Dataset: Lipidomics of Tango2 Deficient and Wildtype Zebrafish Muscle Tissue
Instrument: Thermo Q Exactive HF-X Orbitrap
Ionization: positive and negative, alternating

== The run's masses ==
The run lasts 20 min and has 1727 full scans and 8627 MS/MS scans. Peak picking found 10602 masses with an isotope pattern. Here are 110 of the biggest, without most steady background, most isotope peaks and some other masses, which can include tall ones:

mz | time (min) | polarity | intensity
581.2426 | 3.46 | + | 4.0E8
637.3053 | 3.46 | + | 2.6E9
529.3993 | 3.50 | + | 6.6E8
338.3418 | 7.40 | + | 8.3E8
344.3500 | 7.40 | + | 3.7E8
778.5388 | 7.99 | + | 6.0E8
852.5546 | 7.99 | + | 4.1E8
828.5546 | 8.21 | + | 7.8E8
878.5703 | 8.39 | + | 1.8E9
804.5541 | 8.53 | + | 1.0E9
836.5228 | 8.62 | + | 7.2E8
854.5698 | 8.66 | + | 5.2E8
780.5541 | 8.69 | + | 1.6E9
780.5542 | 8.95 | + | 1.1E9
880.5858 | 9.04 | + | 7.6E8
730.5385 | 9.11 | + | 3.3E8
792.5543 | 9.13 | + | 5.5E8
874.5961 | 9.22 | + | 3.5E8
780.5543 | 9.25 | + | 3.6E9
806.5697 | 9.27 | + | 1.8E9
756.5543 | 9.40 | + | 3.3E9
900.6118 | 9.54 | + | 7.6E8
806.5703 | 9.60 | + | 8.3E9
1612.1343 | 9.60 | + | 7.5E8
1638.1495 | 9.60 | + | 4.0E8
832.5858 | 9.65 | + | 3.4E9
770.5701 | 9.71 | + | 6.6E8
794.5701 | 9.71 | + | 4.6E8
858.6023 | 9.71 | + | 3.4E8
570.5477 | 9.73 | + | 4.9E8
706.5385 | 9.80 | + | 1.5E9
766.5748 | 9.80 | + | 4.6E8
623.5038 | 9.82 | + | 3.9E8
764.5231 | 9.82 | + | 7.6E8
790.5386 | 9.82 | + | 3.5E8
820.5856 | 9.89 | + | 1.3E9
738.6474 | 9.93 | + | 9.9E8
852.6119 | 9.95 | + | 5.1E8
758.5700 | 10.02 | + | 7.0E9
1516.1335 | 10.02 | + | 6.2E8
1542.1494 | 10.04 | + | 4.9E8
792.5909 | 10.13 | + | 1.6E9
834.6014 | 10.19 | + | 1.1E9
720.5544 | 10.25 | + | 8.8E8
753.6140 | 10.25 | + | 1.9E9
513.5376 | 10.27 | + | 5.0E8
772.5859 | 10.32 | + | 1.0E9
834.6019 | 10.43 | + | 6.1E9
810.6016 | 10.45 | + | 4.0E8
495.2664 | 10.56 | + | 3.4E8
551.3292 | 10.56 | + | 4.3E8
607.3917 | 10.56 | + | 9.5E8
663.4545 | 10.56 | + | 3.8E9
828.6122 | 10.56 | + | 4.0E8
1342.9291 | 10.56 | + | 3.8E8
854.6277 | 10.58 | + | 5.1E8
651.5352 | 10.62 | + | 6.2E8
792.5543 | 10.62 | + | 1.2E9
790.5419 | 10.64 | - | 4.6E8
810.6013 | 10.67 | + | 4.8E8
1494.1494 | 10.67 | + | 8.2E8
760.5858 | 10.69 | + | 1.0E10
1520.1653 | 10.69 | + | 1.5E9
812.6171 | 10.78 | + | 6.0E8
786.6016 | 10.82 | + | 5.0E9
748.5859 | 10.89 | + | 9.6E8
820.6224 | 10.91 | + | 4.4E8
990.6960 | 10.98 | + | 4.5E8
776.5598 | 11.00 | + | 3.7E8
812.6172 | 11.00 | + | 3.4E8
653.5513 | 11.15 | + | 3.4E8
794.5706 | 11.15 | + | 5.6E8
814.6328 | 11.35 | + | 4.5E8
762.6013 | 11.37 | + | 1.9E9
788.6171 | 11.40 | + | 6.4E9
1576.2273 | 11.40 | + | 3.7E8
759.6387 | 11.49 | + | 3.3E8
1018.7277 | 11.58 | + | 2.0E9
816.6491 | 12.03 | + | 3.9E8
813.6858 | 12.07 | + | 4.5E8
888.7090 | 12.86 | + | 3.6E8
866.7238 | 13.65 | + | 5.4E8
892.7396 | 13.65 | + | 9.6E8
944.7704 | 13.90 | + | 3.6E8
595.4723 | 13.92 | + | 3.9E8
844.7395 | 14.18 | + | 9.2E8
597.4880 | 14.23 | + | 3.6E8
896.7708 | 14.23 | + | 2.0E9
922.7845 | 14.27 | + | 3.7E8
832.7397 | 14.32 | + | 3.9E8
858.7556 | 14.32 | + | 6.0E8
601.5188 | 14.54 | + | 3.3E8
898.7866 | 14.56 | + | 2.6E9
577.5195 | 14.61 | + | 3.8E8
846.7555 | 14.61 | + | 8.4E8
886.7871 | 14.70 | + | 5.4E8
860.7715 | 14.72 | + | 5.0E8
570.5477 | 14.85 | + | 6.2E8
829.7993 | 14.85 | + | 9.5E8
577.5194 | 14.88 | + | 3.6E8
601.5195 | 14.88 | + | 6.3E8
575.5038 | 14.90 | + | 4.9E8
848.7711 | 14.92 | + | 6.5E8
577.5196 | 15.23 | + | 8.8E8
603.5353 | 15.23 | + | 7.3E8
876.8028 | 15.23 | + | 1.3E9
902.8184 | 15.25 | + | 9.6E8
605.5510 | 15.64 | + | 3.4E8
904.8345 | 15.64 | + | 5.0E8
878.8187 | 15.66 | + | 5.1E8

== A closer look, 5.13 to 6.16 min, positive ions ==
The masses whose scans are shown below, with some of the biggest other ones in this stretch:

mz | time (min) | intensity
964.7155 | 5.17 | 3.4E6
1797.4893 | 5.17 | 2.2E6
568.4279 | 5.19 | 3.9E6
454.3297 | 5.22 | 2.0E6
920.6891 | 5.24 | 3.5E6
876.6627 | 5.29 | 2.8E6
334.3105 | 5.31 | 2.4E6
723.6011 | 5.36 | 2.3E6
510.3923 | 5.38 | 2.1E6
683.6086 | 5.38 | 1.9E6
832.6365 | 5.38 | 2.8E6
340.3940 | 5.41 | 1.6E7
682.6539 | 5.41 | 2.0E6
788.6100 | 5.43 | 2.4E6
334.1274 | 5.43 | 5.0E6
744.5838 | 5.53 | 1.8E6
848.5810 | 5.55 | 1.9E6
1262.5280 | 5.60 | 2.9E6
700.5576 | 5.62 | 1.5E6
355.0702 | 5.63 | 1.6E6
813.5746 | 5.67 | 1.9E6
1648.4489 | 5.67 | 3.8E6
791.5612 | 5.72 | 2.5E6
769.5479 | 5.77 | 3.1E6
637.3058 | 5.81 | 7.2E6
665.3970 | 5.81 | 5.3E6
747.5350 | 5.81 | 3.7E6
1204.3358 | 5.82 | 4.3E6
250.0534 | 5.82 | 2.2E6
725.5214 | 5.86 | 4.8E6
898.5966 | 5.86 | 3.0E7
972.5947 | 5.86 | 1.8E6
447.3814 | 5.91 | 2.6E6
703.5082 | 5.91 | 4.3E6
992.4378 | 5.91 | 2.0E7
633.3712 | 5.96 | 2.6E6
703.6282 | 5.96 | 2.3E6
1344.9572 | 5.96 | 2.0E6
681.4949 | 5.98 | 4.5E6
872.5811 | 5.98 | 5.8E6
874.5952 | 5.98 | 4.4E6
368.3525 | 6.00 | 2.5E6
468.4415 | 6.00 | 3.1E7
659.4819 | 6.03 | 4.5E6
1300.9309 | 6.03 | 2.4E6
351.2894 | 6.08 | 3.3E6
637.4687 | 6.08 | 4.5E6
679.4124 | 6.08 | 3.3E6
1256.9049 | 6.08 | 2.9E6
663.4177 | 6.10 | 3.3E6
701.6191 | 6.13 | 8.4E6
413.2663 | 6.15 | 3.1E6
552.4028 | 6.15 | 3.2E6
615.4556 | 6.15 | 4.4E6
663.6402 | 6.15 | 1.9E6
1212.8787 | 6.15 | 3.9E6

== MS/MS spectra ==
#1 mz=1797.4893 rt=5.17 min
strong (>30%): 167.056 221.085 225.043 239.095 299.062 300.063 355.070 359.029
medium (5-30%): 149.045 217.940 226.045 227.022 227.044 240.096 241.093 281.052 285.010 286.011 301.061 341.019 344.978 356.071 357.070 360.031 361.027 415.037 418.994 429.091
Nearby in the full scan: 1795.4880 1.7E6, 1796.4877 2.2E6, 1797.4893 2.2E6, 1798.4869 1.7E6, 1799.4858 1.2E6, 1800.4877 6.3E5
Reads as siloxane background ion. Confidence 0.95.

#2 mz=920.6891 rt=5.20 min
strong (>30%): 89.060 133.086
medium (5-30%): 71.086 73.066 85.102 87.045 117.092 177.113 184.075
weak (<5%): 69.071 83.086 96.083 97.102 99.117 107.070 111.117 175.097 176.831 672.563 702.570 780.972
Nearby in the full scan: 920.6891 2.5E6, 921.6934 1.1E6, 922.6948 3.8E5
Assigned product ions: 133.086 C6H13O3+, 89.060 C4H9O2+, 85.102 C6H13+, 71.086 C5H11+. [M+NH4]+ of C46H94O16; a weak lead is CCCCCCCCCCCCCCCCOCCOCCOCCOCCOCCOCCOCCOCCOCCOCCOCCOCCOCCOCCOCCO or something close to it. Confidence 0.51.
Structure candidates for C46H94O16 [M+NH4]+, most likely first:
  CCCCCCCCCCCCCCCCOCCOCCOCCOCCOCCOCCOCCOCCOCCOCCOCCOCCOCCOCCOCCO (37%)
  none of these (63%)

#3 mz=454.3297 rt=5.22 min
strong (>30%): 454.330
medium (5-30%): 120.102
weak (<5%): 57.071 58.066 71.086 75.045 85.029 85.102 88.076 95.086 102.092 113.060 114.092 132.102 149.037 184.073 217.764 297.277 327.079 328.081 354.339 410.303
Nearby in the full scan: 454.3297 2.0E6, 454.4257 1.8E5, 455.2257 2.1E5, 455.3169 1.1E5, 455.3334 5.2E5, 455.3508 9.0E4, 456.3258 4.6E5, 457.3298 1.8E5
Low-mass fragments fit 120.102 C5H14NO2+, 102.092 C5H12NO+, 88.076 C4H10NO+, 71.086 C5H11+, 57.071 C4H9+. Tentative formulas, best first: C22H49NO6P+ 0.65. The first would be C22H48NO6P as [M+H]+.

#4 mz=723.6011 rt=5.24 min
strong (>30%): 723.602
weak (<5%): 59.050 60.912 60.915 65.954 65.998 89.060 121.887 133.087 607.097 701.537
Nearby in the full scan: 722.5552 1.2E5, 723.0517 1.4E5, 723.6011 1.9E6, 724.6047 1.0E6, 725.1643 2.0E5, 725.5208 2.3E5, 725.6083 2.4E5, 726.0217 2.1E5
Low-mass fragments fit 133.087 C6H13O3+, 89.060 C4H9O2+, 59.050 C3H7O+. Commonly read as 133.087 (polyethylene glycol unit), 89.060 (polyethylene glycol unit), though other structures fit.

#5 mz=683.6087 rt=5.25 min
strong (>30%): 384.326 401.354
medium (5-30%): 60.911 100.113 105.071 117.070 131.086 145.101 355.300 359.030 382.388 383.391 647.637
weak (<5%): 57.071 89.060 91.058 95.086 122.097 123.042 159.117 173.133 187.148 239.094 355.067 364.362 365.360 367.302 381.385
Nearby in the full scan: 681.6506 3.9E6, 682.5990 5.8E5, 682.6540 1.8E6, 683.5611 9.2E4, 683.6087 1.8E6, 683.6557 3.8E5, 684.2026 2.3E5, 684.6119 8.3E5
Low-mass fragments fit 145.101 C11H13+, 131.086 C10H11+, 117.070 C9H9+, 105.071 C8H9+, 100.113 C6H14N+. Tentative formulas, best first: C44H79N2O3+ 0.69. The first would be C44H78N2O3 as [M+H]+.

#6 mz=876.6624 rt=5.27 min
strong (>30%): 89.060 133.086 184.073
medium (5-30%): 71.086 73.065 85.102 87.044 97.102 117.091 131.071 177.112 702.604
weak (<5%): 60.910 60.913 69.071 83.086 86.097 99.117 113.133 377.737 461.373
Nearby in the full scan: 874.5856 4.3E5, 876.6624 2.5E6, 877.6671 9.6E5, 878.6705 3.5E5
Low-mass fragments fit 89.060 C4H9O2+, 87.044 C4H7O2+, 85.102 C6H13+, 73.065 C4H9O+, 71.086 C5H11+. Commonly read as 89.060 (polyethylene glycol unit), though other structures fit.

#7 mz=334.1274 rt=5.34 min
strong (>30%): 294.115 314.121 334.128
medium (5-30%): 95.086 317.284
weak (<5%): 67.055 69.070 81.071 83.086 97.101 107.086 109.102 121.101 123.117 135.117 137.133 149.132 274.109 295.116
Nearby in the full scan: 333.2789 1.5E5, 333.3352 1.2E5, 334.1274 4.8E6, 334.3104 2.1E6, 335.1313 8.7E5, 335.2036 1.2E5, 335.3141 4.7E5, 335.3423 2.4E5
Precursor loses HF to 314.121. Low-mass fragments fit 95.086 C7H11+.

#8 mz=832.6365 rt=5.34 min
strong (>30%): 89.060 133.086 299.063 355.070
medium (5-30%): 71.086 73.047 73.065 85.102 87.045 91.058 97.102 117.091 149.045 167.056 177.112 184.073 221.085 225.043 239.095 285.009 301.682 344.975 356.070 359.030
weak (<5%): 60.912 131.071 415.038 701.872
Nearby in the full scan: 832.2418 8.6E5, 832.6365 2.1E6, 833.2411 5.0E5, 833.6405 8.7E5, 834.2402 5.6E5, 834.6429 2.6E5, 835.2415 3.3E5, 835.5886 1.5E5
Reads as siloxane background ion. This scan alone may not settle the call. Confidence 0.93.

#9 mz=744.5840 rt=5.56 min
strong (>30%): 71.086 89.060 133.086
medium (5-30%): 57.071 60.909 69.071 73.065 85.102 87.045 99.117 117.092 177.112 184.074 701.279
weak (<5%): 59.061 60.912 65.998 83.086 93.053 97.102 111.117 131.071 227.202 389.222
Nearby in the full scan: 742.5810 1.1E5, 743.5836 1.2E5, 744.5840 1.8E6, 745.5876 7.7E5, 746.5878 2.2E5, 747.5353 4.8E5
C38H82NO12+; most likely C38H78O12 as [M+NH4]+. No structure assigned. Confidence 0.96. Class: Organooxygen compounds.
Structure candidates for C38H78O12 [M+NH4]+, most likely first:
  CCCCCCCCCCCCCCCCOCCOCCOCCOCCOCCOCCOCCOCCOCCOCCOCCO (44%)
  none of these (56%)

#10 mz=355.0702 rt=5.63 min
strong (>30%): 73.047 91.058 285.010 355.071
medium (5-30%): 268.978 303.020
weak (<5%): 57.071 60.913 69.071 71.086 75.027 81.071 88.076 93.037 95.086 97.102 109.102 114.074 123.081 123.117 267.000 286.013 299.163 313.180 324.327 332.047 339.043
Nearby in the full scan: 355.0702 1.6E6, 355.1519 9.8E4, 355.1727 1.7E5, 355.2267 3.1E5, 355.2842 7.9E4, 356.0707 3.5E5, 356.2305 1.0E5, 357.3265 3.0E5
Reads as siloxane background ion. Confidence 0.95.

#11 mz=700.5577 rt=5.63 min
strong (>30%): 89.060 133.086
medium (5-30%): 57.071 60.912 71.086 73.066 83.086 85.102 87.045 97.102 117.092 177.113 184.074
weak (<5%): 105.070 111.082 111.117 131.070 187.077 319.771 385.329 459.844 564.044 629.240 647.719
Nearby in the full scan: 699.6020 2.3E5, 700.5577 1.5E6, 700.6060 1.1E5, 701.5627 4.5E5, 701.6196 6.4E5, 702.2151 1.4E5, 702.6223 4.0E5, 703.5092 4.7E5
C36H78NO11+; most likely C36H74O11 as [M+NH4]+. No structure assigned. Confidence 0.97.
Structure candidates for C36H74O11 [M+NH4]+, most likely first:
  CCCCCCCCCCCCCCCCOCCOCCOCCOCCOCCOCCOCCOCCOCCOCCO (51%)
  none of these (49%)

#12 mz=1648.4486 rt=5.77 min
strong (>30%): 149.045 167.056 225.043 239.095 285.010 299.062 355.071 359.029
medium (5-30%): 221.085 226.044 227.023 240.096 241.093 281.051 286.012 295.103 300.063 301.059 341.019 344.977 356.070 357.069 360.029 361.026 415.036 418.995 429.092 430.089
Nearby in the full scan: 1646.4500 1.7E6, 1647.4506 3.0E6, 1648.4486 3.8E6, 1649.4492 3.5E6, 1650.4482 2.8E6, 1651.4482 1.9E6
Reads as siloxane background ion. Confidence 0.95.

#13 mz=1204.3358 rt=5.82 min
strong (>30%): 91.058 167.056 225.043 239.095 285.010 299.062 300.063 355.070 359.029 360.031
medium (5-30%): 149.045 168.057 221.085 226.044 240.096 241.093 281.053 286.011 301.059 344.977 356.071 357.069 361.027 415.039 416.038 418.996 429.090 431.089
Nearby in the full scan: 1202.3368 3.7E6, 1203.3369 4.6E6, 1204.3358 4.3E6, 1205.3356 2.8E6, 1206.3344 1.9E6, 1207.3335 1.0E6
Reads as siloxane background ion. Confidence 0.95.

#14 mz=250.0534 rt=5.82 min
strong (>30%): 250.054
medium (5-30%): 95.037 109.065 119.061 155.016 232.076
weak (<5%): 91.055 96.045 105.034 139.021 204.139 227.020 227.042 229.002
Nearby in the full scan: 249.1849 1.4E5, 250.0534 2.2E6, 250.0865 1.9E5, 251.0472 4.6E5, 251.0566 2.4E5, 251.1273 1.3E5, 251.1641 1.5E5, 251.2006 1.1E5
Low-mass fragments fit 109.065 C7H9O+, 96.045 C5H6NO+, 91.055 C7H7+. Commonly read as 91.055 (benzyl or tropylium), though other structures fit.

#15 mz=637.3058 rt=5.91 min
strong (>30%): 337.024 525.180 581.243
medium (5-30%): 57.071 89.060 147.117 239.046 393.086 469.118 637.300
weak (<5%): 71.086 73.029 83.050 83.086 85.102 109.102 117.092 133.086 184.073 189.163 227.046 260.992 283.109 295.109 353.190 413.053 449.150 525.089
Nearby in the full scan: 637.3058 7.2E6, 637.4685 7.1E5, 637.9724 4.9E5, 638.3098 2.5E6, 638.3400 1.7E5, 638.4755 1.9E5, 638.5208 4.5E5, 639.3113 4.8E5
Precursor loses C4H8 to 581.243. Fragment formulas: 581.243 C29H43O8P2+, 525.180 C25H35O8P2+, 337.024 C11H15O8P2+. [M+H]+ of C33H50O8P2; a weak lead is CC(C)(C)c1ccc(OP2(=O)OCC3(CO2)COP(=O)(Oc2ccc(C(C)(C)C)cc2C(C)(C)C)OC3)c(C(C)(C)C)c1 or something close to it. Confidence 0.50.
Structure candidates for C33H50O8P2 [M+H]+, most likely first:
  CC(C)(C)c1ccc(OP2(=O)OCC3(CO2)COP(=O)(Oc2ccc(C(C)(C)C)cc2C(C)(C)C)OC3)c(C(C)(C)C)c1 (38%)
  none of these (62%)

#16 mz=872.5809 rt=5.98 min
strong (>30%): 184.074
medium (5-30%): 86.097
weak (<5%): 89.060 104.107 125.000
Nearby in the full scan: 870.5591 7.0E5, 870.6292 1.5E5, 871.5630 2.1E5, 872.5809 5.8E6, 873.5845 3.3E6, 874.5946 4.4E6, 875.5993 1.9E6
Composition C48H84NNaO9P+; not identified further. Another ion of the same compound would help confirm this. Confidence 0.97.

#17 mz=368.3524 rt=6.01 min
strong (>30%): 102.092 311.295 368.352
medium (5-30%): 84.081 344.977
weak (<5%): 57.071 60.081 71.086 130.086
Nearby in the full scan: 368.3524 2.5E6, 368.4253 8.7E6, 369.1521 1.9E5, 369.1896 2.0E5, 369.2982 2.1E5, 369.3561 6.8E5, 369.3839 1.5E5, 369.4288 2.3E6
Best ion formula, uncertain: C23H46NO2+. Confidence 0.80. The spectrum may be mixed.

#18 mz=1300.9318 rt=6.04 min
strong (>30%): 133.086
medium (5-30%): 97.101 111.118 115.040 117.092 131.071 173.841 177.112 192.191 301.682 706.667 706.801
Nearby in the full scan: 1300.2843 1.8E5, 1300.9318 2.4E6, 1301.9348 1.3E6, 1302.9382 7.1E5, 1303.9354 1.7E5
Low-mass fragments fit 117.092 C6H13O2+, 111.118 C8H15+, 97.101 C7H13+.

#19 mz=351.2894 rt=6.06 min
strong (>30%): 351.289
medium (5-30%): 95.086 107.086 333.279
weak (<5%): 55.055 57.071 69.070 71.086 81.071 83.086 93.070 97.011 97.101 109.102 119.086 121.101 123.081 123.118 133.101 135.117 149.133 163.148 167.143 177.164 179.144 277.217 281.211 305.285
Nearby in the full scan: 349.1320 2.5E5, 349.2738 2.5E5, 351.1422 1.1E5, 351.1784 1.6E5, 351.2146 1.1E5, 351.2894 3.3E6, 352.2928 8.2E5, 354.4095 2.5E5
Precursor loses H2O to 333.279, CH2O2 to 305.285. [M+H]+ of C22H38O3; a weak lead is 3,4-Dimethyl-5-pentyl-2-furanundecanoic acid, CCCCCc1oc(CCCCCCCCCCC(=O)O)c(C)c1C or something close to it. Confidence 0.51.

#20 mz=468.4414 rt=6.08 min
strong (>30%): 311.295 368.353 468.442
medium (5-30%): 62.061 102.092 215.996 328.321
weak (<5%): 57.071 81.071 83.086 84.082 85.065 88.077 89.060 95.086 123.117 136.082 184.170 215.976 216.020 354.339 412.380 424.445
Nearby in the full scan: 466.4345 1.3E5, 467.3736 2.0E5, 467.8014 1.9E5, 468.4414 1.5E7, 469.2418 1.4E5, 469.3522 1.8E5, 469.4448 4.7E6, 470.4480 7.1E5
Fragments: 368.353 C23H46NO2+, 328.321 C20H42NO2+, 311.295 C20H39O2+, 62.061 C2H8NO+. Likely CCCCCCCCCCCCCCCCCC(=O)OCCN1C(C)(C)CC(O)CC1(C)C or a close isomer (C29H57NO3, [M+H]+). Confidence 0.71.

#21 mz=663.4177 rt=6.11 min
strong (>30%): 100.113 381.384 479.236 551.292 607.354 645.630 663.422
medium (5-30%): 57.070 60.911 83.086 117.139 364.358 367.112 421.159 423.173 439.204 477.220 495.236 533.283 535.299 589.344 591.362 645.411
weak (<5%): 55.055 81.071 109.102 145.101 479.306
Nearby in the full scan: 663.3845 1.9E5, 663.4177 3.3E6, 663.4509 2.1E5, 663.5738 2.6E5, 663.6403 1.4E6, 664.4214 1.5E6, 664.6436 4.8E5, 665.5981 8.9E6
Precursor loses H2O to 645.411, C4H8 to 607.354. Low-mass fragments fit 117.139 C6H17N2+, 100.113 C6H14N+, 83.086 C6H11+, 57.070 C4H9+.

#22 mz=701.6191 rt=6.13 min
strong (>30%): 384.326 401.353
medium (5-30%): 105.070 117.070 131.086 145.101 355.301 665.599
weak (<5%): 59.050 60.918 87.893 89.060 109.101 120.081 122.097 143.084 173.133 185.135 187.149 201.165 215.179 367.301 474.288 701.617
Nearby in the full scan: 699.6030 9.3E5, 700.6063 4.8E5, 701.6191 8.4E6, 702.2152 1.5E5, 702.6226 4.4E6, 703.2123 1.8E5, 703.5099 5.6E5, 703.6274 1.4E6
Precursor loses 2 H2O to 665.599. Best ion formula, uncertain: C44H81N2O4+. Confidence 0.67.
Structure candidates for C44H80N2O4 [M+H]+, most likely first:
  CCCCCCC(O)CCCCCCCCCCC(=O)NCc1cccc(CNC(=O)CCCCCCCCCCC(O)CCCCCC)c1 (43%)
  none of these (57%)

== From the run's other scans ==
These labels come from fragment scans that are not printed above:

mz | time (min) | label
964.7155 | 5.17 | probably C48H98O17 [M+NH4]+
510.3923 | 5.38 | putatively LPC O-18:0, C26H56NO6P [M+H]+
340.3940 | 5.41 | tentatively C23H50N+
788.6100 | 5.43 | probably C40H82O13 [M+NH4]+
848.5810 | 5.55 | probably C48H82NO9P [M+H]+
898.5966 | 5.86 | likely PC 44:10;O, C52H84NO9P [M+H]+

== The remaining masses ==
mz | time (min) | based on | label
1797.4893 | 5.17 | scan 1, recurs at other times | probably a siloxane background ion (perhaps background, or a peak's tail)
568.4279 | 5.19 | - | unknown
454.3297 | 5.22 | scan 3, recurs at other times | unknown (perhaps background, or a peak's tail)
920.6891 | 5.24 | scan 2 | tentatively CCCCCCCCCCCCCCCCOCCOCCOCCOCCOCCOCCOCCOCCOCCOCCOCCOCCOCCOCCOCCO or an isomer, C46H94O16 [M+NH4]+, usually a lab contaminant
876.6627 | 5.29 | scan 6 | unknown
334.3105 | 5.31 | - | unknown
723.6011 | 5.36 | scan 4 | unknown
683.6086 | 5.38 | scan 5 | unknown
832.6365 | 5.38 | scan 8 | probably a siloxane background ion
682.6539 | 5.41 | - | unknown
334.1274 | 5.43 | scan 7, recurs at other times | unknown (perhaps background, or a peak's tail)
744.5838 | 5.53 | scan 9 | probably C38H78O12 [M+NH4]+
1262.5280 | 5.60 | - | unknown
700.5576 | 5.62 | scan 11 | probably C36H74O11 [M+NH4]+
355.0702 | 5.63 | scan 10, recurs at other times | probably a siloxane background ion (perhaps background, or a peak's tail)
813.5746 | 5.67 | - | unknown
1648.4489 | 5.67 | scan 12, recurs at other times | probably a siloxane background ion (perhaps background, or a peak's tail)
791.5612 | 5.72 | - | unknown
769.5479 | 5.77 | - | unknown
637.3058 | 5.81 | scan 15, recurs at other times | tentatively CC(C)(C)c1ccc(OP2(=O)OCC3(CO2)COP(=O)(Oc2ccc(C(C)(C)C)cc2C(C)(C)C)OC3)c(C(C)(C)C)c1 or an isomer, C33H50O8P2 [M+H]+, usually a lab contaminant (perhaps background, or a peak's tail)
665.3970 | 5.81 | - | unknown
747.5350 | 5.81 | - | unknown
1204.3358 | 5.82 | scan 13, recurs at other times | probably a siloxane background ion (perhaps background, or a peak's tail)
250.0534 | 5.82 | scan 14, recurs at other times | unknown (perhaps background, or a peak's tail)
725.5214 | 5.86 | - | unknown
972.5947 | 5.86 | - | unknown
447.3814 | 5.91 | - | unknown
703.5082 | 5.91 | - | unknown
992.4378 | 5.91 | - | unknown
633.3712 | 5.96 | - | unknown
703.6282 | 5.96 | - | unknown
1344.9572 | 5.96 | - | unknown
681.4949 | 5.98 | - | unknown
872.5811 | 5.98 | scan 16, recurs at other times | probably C48H84NNaO9P+ (perhaps background, or a peak's tail)
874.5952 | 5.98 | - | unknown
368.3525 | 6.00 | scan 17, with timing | C23H46NO2+, probably an in-source fragment of the molecule that gives 468.4415 (C29H57NO3), usually a lab contaminant
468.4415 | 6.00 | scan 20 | likely CCCCCCCCCCCCCCCCCC(=O)OCCN1C(C)(C)CC(O)CC1(C)C or an isomer, C29H57NO3 [M+H]+, usually a lab contaminant
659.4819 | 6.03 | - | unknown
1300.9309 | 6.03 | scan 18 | unknown
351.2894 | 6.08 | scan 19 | tentatively 3,4-Dimethyl-5-pentyl-2-furanundecanoic acid or an isomer, C22H38O3 [M+H]+
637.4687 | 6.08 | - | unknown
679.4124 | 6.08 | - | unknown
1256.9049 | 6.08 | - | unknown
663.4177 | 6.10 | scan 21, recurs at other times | unknown (perhaps background, or a peak's tail)
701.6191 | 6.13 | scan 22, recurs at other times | tentatively C44H81N2O4+ (perhaps background, or a peak's tail)
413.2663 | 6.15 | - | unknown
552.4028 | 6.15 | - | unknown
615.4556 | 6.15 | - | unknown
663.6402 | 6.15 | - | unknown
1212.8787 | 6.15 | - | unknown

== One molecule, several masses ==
- At 6.00 min, 2 masses probably come from one molecule, likely CCCCCCCCCCCCCCCCCC(=O)OCCN1C(C)(C)CC(O)CC1(C)C or an isomer (C29H57NO3), usually a lab contaminant: 468.4415 [M+H]+ and 368.3525 fragment.